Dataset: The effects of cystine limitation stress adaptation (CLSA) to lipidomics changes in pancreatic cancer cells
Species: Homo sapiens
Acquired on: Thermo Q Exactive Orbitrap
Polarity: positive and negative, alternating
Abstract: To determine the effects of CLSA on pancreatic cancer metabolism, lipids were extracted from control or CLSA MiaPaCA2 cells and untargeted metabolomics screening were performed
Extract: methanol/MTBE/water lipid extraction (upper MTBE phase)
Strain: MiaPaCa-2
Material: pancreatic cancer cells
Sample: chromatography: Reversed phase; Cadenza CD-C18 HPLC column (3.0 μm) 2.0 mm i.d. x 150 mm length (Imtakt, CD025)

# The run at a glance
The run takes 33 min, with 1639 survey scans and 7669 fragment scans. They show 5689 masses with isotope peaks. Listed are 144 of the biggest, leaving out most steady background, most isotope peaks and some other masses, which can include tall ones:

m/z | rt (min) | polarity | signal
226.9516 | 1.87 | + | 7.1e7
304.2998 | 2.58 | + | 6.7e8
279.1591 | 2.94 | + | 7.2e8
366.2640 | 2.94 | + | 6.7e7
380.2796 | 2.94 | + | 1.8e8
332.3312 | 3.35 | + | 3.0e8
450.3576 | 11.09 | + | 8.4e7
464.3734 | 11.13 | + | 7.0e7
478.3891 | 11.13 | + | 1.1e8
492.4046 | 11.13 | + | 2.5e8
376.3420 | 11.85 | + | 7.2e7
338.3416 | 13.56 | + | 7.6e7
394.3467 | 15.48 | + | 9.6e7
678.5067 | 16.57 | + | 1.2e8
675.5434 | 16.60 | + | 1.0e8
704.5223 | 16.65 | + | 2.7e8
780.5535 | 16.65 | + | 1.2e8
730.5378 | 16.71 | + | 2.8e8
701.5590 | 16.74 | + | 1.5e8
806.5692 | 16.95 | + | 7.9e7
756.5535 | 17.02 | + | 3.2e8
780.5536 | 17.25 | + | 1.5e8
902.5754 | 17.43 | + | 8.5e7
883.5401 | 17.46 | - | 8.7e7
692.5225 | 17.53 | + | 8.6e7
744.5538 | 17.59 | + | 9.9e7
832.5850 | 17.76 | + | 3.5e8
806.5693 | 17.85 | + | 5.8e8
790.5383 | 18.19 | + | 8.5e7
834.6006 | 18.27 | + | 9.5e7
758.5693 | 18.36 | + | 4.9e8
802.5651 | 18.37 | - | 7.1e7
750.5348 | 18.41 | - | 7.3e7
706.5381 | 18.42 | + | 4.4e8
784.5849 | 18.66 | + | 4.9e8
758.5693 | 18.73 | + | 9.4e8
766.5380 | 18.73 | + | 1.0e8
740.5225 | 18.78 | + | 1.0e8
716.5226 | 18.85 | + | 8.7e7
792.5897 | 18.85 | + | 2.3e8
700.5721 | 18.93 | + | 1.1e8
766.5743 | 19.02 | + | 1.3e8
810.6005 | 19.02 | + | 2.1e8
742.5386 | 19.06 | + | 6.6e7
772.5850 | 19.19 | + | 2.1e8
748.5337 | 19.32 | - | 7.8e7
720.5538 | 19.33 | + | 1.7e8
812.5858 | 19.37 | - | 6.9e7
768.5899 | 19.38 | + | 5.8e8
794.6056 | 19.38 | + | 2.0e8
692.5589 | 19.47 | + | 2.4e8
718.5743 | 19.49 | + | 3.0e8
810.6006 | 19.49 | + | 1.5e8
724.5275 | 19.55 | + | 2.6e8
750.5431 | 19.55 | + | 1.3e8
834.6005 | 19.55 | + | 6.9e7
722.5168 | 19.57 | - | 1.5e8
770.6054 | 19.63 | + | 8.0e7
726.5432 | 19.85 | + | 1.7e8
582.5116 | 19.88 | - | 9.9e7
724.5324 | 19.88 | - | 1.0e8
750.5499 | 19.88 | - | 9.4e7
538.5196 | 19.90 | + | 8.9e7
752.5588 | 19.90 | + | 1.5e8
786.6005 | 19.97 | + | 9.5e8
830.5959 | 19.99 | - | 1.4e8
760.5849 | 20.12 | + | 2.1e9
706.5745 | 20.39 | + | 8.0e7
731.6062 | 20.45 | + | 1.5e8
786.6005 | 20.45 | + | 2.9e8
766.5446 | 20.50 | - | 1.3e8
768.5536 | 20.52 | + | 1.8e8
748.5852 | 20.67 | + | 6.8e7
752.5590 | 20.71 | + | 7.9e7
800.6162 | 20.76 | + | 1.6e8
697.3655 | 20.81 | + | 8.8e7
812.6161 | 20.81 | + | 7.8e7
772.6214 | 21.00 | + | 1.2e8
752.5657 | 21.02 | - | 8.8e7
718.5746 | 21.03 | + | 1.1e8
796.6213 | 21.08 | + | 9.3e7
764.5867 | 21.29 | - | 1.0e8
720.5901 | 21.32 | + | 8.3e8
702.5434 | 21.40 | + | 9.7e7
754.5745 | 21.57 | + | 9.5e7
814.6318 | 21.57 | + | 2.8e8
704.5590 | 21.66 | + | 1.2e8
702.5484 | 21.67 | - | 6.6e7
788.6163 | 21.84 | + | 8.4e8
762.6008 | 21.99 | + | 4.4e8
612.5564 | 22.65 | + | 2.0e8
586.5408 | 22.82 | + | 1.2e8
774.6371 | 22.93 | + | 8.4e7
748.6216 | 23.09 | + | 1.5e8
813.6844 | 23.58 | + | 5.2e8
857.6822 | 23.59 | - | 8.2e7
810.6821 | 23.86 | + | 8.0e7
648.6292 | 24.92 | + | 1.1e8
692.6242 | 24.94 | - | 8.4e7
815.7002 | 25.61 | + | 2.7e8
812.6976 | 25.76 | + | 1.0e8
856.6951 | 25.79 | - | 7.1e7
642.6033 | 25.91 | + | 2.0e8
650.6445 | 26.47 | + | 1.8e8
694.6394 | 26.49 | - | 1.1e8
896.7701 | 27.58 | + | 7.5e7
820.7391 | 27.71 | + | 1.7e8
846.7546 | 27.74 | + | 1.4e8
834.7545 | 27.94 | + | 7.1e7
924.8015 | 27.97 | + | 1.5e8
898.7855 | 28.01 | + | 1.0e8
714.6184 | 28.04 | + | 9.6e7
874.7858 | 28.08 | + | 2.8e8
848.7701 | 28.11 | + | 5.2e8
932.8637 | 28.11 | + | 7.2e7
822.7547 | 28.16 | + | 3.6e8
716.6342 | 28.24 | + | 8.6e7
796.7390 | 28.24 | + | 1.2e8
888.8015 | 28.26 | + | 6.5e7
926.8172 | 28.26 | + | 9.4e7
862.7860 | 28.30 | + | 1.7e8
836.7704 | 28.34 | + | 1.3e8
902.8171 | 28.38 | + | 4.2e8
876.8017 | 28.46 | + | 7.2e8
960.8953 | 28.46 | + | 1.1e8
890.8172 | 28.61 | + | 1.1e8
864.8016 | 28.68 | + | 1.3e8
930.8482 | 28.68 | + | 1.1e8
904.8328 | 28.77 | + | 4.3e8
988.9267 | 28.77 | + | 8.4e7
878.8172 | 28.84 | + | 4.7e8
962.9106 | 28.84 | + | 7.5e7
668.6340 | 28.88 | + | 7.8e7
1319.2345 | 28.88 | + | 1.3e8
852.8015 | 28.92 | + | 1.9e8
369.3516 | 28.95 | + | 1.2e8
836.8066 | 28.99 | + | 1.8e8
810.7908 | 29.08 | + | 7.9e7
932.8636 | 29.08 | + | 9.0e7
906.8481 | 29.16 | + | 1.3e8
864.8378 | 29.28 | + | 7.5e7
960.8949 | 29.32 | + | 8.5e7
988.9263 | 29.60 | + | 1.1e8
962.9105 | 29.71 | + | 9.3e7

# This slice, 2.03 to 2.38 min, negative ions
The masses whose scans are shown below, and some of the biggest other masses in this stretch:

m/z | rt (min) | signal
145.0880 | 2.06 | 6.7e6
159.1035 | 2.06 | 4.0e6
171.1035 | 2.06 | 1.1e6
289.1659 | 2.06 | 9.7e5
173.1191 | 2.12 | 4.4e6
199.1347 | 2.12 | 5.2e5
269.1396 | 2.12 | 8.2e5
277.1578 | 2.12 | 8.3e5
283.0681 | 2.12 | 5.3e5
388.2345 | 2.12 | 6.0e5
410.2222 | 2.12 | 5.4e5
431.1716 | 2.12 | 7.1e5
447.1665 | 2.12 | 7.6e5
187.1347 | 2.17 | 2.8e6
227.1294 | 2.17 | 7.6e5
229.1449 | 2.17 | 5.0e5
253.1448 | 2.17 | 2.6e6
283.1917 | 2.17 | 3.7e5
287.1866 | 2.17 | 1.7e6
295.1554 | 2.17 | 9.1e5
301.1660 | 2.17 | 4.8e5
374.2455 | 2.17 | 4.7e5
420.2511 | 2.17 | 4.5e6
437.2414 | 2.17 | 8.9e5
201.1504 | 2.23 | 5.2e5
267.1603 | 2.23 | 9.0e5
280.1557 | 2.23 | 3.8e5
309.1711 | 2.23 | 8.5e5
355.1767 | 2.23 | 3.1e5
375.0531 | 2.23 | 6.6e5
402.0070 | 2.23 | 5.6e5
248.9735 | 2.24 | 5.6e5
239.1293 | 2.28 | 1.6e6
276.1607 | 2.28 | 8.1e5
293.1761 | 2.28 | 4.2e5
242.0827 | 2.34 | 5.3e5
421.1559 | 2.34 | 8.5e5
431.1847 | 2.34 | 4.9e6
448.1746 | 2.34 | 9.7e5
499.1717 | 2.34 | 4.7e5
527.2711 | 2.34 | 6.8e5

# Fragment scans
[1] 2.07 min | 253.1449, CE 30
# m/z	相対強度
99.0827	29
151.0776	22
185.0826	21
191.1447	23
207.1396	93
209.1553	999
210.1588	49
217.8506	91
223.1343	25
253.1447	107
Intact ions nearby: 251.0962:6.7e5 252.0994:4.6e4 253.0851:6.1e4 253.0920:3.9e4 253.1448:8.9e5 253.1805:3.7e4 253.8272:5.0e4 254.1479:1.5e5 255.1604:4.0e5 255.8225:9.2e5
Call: Ion formula C14H21O4-; adduct and structure open.
Assigned peaks:
253.1447: precursor
209.1553: C13H21O2- (loss of CO2)
207.1396: C13H19O2- (loss of CH2O2)

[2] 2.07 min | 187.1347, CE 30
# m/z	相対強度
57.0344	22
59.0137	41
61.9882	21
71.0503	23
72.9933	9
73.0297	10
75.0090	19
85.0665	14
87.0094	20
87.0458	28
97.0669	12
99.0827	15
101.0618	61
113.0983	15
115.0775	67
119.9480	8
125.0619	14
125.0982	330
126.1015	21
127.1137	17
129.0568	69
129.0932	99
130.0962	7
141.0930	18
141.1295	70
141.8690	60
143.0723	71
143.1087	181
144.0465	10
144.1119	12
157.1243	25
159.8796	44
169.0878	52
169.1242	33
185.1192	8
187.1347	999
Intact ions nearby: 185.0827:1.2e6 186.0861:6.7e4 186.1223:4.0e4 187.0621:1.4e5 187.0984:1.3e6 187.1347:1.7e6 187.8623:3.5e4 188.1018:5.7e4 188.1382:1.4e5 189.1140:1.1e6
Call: Ion formula C10H19O3-; adduct and structure open.
Assigned peaks:
187.1347: precursor
169.1242: C10H17O2- (loss of H2O)
157.1243: C9H17O2- (loss of CH2O)
143.1087: C8H15O2- (loss of C2H4O)
143.0723: C7H11O3- (loss of C3H8)
141.1295: C9H17O- (loss of CH2O2)
141.0930: C8H13O2- (loss of C2H6O)
129.0932: C7H13O2- (loss of C3H6O)
127.1137: C8H15O- (loss of C2H4O2)
125.0982: C8H13O- (loss of C2H6O2)
125.0619: C7H9O2-
115.0775: C6H11O2- (loss of C4H8O)
113.0983: C7H13O- (loss of C3H6O2)
101.0618: C5H9O2- (loss of C5H10O)
87.0458: C4H7O2-
87.0094: C3H3O3-
85.0665: C5H9O-
75.0090: C2H3O3-
71.0503: C4H7O-
59.0137: C2H3O2-
57.0344: C3H5O-

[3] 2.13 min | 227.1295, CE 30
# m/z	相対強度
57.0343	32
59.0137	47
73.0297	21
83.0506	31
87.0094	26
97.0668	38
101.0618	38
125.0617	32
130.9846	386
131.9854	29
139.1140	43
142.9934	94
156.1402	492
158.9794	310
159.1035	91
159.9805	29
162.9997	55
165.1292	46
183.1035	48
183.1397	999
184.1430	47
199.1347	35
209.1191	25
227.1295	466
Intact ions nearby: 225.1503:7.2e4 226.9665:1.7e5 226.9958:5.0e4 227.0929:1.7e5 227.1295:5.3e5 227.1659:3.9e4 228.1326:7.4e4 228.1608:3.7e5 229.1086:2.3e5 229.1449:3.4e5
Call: Ion formula C12H19O4-; adduct and structure open.

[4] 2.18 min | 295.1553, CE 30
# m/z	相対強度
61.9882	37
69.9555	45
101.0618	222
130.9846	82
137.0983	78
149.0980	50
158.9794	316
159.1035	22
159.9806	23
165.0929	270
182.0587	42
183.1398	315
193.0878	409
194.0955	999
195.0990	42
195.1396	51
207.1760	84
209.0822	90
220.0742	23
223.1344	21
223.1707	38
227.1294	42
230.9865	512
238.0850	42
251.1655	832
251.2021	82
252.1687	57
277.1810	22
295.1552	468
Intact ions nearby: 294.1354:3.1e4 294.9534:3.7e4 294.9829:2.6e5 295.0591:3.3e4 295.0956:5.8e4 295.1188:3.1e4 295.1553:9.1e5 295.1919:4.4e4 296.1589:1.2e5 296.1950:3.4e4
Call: Likely formula C16H24O5 ([M-H]-, ion C16H23O5-).
Assigned peaks:
295.1552: precursor
251.1655: C15H23O3- (loss of CO2)
227.1294: C12H19O4- (loss of C4H4O)
209.0822: C11H13O4- (loss of C5H10O)
207.1760: C14H23O- (loss of C2O4)
195.1396: C12H19O2-
194.0955: C11H14O3-•
193.0878: C11H13O3-
183.1398: C11H19O2-
165.0929: C10H13O2-
149.0980: C10H13O-
137.0983: C9H13O-
101.0618: C5H9O2-

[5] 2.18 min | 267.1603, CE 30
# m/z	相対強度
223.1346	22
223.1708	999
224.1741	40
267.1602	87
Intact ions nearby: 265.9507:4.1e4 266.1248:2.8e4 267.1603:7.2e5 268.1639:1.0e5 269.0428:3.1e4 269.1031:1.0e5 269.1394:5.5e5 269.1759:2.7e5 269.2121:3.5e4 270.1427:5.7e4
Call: Likely formula C15H24O4 ([M-H]-, ion C15H23O4-).
Assigned peaks:
267.1602: precursor
223.1708: C14H23O2- (loss of CO2)

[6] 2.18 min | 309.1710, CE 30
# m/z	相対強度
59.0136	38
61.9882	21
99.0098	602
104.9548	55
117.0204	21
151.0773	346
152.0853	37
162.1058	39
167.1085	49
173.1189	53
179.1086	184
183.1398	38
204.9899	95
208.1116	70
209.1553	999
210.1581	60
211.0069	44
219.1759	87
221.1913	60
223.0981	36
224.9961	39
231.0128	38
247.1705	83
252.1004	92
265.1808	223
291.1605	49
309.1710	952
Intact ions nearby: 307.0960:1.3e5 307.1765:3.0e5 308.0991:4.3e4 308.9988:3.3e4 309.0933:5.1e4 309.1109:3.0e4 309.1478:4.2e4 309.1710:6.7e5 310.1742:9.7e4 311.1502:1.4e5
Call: Ion formula C17H25O5-; adduct and structure open.
Assigned peaks:
309.1710: precursor
291.1605: C17H23O4- (loss of H2O)
265.1808: C16H25O3- (loss of CO2)
247.1705: C16H23O2- (loss of CH2O3)
221.1913: C15H25O- (loss of C2O4)
219.1759: C15H23O- (loss of C2H2O4)
209.1553: C13H21O2-
179.1086: C11H15O2-
173.1189: C9H17O3-
167.1085: C10H15O2-
151.0773: C9H11O2-
99.0098: C4H3O3-

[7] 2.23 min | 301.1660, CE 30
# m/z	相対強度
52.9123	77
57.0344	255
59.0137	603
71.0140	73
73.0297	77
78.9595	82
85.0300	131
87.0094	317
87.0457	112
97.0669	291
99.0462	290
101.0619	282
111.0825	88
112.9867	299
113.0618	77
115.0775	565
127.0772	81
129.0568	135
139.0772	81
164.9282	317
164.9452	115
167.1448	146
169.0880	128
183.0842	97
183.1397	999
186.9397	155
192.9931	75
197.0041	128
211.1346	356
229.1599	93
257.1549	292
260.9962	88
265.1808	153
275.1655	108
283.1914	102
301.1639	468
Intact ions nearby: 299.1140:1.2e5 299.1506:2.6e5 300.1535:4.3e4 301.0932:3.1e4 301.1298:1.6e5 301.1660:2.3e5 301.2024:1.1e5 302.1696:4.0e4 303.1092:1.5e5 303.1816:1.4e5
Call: Ion formula C15H25O6-; adduct and structure open.
Assigned peaks:
301.1639: precursor
211.1346: C12H19O3- (loss of C3H6O3)
183.1397: C11H19O2-
169.0880: C9H13O3-
167.1448: C11H19O-
139.0772: C8H11O2-
129.0568: C6H9O3-
127.0772: C7H11O2-
115.0775: C6H11O2-
113.0618: C6H9O2-
111.0825: C7H11O-
101.0619: C5H9O2-
99.0462: C5H7O2-
97.0669: C6H9O-
87.0457: C4H7O2-
87.0094: C3H3O3-
85.0300: C4H5O2-
73.0297: C3H5O2-
71.0140: C3H3O2-
59.0137: C2H3O2-
57.0344: C3H5O-

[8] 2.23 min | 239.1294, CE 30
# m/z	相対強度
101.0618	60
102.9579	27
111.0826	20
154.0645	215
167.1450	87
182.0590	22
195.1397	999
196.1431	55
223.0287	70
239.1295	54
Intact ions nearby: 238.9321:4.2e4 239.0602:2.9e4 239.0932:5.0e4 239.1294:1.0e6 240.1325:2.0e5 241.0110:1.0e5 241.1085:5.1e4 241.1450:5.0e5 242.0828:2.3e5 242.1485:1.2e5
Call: Ion formula C13H19O4-; adduct and structure open.
Assigned peaks:
239.1295: precursor
195.1397: C12H19O2- (loss of CO2)
167.1450: C11H19O- (loss of C2O3)
154.0645: C8H10O3-•
101.0618: C5H9O2-

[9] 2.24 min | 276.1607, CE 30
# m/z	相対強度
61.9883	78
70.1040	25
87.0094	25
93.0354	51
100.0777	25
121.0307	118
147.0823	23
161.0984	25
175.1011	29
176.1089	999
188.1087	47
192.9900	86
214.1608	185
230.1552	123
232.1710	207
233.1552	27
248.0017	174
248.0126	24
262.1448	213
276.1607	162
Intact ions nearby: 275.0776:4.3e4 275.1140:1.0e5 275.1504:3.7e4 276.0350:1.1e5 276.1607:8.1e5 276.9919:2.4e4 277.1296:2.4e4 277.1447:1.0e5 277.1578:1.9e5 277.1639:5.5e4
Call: Tentative composition C16H22NO3-.
Assigned peaks:
276.1607: precursor
262.1448: C15H20NO3- (loss of CH2)
232.1710: C15H22NO- (loss of CO2)
230.1552: C15H20NO- (loss of CH2O2)
214.1608: C15H20N- (loss of CH2O3)
188.1087: C12H14NO- (loss of C4H8O2)
176.1089: C11H14NO-
93.0354: C6H5O-

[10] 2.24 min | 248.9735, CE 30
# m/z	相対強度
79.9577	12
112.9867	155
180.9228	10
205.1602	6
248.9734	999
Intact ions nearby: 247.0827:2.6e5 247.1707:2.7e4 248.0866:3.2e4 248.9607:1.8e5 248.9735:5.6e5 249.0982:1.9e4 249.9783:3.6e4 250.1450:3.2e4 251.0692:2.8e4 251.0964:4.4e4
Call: Reads as inorganic or metal-containing ion.

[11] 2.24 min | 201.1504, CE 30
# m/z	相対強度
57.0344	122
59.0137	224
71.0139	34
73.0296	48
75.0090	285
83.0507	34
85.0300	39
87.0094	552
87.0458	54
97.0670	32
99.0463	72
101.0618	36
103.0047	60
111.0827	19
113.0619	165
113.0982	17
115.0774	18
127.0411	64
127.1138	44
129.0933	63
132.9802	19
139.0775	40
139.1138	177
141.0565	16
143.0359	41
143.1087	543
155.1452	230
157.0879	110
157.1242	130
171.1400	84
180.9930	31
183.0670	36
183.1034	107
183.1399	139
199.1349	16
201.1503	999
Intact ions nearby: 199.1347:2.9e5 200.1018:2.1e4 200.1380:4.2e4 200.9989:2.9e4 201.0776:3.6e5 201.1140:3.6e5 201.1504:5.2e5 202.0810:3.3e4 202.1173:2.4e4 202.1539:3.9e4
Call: Tentative composition C11H21O3-. The spectrum may be mixed.
Assigned peaks:
201.1503: precursor
183.1399: C11H19O2- (loss of H2O)
171.1400: C10H19O2- (loss of CH2O)
157.1242: C9H17O2- (loss of C2H4O)
157.0879: C8H13O3- (loss of C3H8)
155.1452: C10H19O- (loss of CH2O2)
143.1087: C8H15O2- (loss of C3H6O)
139.1138: C9H15O- (loss of C2H6O2)
139.0775: C8H11O2-
127.1138: C8H15O- (loss of C3H6O2)
101.0618: C5H9O2-
97.0670: C6H9O-
87.0458: C4H7O2-
87.0094: C3H3O3-
85.0300: C4H5O2-
83.0507: C5H7O-
75.0090: C2H3O3-
73.0296: C3H5O2-
71.0139: C3H3O2-
59.0137: C2H3O2-
57.0344: C3H5O-

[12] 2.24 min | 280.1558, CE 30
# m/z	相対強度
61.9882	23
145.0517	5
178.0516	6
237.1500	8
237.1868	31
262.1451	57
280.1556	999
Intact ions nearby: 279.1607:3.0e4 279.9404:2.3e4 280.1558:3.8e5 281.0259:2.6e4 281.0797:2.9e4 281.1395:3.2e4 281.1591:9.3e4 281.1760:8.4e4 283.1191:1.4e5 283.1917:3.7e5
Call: Ion formula C15H22NO4-; adduct and structure open.
Assigned peaks:
280.1556: precursor
262.1451: C15H20NO3- (loss of H2O)
237.1500: C14H21O3- (loss of HNCO)
178.0516: C9H8NO3-
145.0517: C6H9O4-

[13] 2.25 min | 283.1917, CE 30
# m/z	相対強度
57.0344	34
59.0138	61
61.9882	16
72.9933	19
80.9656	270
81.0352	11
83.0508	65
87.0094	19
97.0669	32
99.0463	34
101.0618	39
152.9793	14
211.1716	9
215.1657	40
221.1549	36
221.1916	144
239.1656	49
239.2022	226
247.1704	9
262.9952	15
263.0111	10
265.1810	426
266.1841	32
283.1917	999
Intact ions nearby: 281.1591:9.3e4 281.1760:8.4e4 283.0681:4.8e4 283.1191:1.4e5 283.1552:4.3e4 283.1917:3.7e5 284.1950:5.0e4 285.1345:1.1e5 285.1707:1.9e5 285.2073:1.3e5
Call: Likely formula C16H28O4 ([M-H]-, ion C16H27O4-).
Assigned peaks:
283.1917: precursor
265.1810: C16H25O3- (loss of H2O)
239.2022: C15H27O2- (loss of CO2)
239.1656: C14H23O3- (loss of C2H4O)
221.1916: C15H25O- (loss of CH2O3)
221.1549: C14H21O2- (loss of C2H6O2)
215.1657: C12H23O3- (loss of C4H4O)
101.0618: C5H9O2-
97.0669: C6H9O-
87.0094: C3H3O3-
83.0508: C5H7O-
72.9933: C2HO3-
59.0138: C2H3O2-
57.0344: C3H5O-

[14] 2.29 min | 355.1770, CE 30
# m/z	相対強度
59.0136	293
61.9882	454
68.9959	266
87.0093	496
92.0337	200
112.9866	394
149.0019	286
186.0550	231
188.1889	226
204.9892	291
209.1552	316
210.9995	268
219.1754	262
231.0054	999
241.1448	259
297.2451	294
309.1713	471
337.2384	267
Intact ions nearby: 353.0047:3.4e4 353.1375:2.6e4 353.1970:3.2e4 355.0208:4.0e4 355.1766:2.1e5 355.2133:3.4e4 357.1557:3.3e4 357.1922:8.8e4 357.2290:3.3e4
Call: Losses from the precursor: CH2O2 to 309.1713. Small ions: 87.0093 C3H3O3-, 59.0136 C2H3O2-. No formula scored well. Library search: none.

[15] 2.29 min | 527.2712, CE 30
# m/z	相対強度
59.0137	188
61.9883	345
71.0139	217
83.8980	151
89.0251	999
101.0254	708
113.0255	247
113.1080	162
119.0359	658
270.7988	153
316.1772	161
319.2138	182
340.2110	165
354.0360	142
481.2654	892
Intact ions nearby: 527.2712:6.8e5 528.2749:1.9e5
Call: Ion formula C23H43O13-; adduct and structure open. Likely class: Fatty Acyls.
Assigned peaks:
481.2654: C22H41O11- (loss of CH2O2)
319.2138: C16H31O6-
119.0359: C4H7O4-
113.0255: C5H5O3-
101.0254: C4H5O3-
89.0251: C3H5O3-
71.0139: C3H3O2-
59.0137: C2H3O2-

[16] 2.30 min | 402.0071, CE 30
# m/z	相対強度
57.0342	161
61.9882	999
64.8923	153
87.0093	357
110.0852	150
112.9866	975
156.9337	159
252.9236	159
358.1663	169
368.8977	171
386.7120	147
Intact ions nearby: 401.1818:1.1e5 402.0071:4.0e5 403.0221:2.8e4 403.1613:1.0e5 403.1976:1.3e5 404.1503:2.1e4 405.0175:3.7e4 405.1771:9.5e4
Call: Small ions: 87.0093 C3H3O3-, 57.0342 C3H5O-. No formula scored well. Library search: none.

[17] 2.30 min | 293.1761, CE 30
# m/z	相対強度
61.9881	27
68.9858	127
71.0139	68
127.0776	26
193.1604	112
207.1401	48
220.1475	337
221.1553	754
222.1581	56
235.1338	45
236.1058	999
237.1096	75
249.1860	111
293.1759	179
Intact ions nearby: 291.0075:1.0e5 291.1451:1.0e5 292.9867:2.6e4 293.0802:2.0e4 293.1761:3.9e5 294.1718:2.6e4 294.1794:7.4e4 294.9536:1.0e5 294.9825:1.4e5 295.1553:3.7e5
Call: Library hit: 6-Gingerol; C17H26O4; [M-H]-; CCCCCC(O)CC(=O)CCc1ccc(O)c(OC)c1.
Assigned peaks:
293.1759: precursor
236.1058: C13H16O4-•
235.1338: C14H19O3- (loss of C3H6O)
221.1553: C14H21O2- (loss of C3H4O2)
220.1475: C14H20O2-•
207.1401: C13H19O2- (loss of C4H6O2)
193.1604: C13H21O-
71.0139: C3H3O2-

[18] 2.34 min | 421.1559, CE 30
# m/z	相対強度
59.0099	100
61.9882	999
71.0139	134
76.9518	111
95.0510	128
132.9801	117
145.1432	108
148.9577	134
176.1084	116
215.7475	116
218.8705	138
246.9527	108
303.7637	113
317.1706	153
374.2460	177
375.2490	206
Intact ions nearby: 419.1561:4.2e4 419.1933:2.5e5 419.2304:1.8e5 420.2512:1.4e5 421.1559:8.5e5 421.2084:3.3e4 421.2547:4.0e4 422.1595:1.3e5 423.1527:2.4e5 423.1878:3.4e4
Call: Small ions: 95.0510 C6H7O-, 71.0139 C3H3O2-. No formula scored well. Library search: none.

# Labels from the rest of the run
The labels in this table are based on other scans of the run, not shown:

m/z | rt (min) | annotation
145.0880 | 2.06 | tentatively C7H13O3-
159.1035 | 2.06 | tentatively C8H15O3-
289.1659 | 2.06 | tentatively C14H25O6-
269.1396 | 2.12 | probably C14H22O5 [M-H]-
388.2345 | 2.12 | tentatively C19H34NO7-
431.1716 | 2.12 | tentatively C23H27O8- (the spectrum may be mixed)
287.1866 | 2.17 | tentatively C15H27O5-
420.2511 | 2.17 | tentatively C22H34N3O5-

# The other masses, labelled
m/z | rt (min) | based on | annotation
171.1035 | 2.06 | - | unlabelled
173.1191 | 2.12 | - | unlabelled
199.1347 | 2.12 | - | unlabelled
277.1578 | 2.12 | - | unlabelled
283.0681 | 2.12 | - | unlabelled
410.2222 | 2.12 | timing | probably [M+Cl]- of the molecule that gives 420.2511 (tentatively C21H33N3O3)
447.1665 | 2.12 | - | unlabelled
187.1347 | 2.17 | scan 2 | C10H19O3-
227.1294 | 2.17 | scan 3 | probably C12H19O4-
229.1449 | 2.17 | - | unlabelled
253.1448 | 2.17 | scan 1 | C14H21O4-
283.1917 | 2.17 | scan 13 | probably C16H28O4 [M-H]-
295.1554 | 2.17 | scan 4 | probably C16H24O5 [M-H]-
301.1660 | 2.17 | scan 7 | C15H25O6-
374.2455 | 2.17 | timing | probably [M-H]- of the molecule that gives 420.2511 (tentatively C21H33N3O3)
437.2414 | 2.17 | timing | probably [M+NO3]- of the molecule that gives 420.2511 (tentatively C21H33N3O3)
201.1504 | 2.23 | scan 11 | tentatively C11H21O3- (the spectrum may be mixed)
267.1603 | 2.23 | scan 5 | probably C15H24O4 [M-H]-
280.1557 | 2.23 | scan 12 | C15H22NO4-
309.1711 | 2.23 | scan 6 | C17H25O5-
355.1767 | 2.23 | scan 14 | unlabelled
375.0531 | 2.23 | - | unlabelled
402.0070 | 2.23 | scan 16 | unlabelled
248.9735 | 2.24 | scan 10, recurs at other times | probably an inorganic or metal-containing ion (perhaps background, or a peak's tail)
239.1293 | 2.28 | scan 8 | C13H19O4-
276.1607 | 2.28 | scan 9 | tentatively C16H22NO3-
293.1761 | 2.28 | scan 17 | putatively 6-Gingerol, C17H26O4 [M-H]-
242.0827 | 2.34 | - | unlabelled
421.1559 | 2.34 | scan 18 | unlabelled
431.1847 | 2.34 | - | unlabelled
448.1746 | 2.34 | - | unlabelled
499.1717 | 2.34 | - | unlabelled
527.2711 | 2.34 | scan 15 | C23H43O13-

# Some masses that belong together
- At 2.17 min, 4 masses probably come from one molecule, C21H33N3O3: 420.2511 [M+HCOO]-, 374.2455 [M-H]-, 410.2222 [M+Cl]- and 437.2414 [M+NO3]-.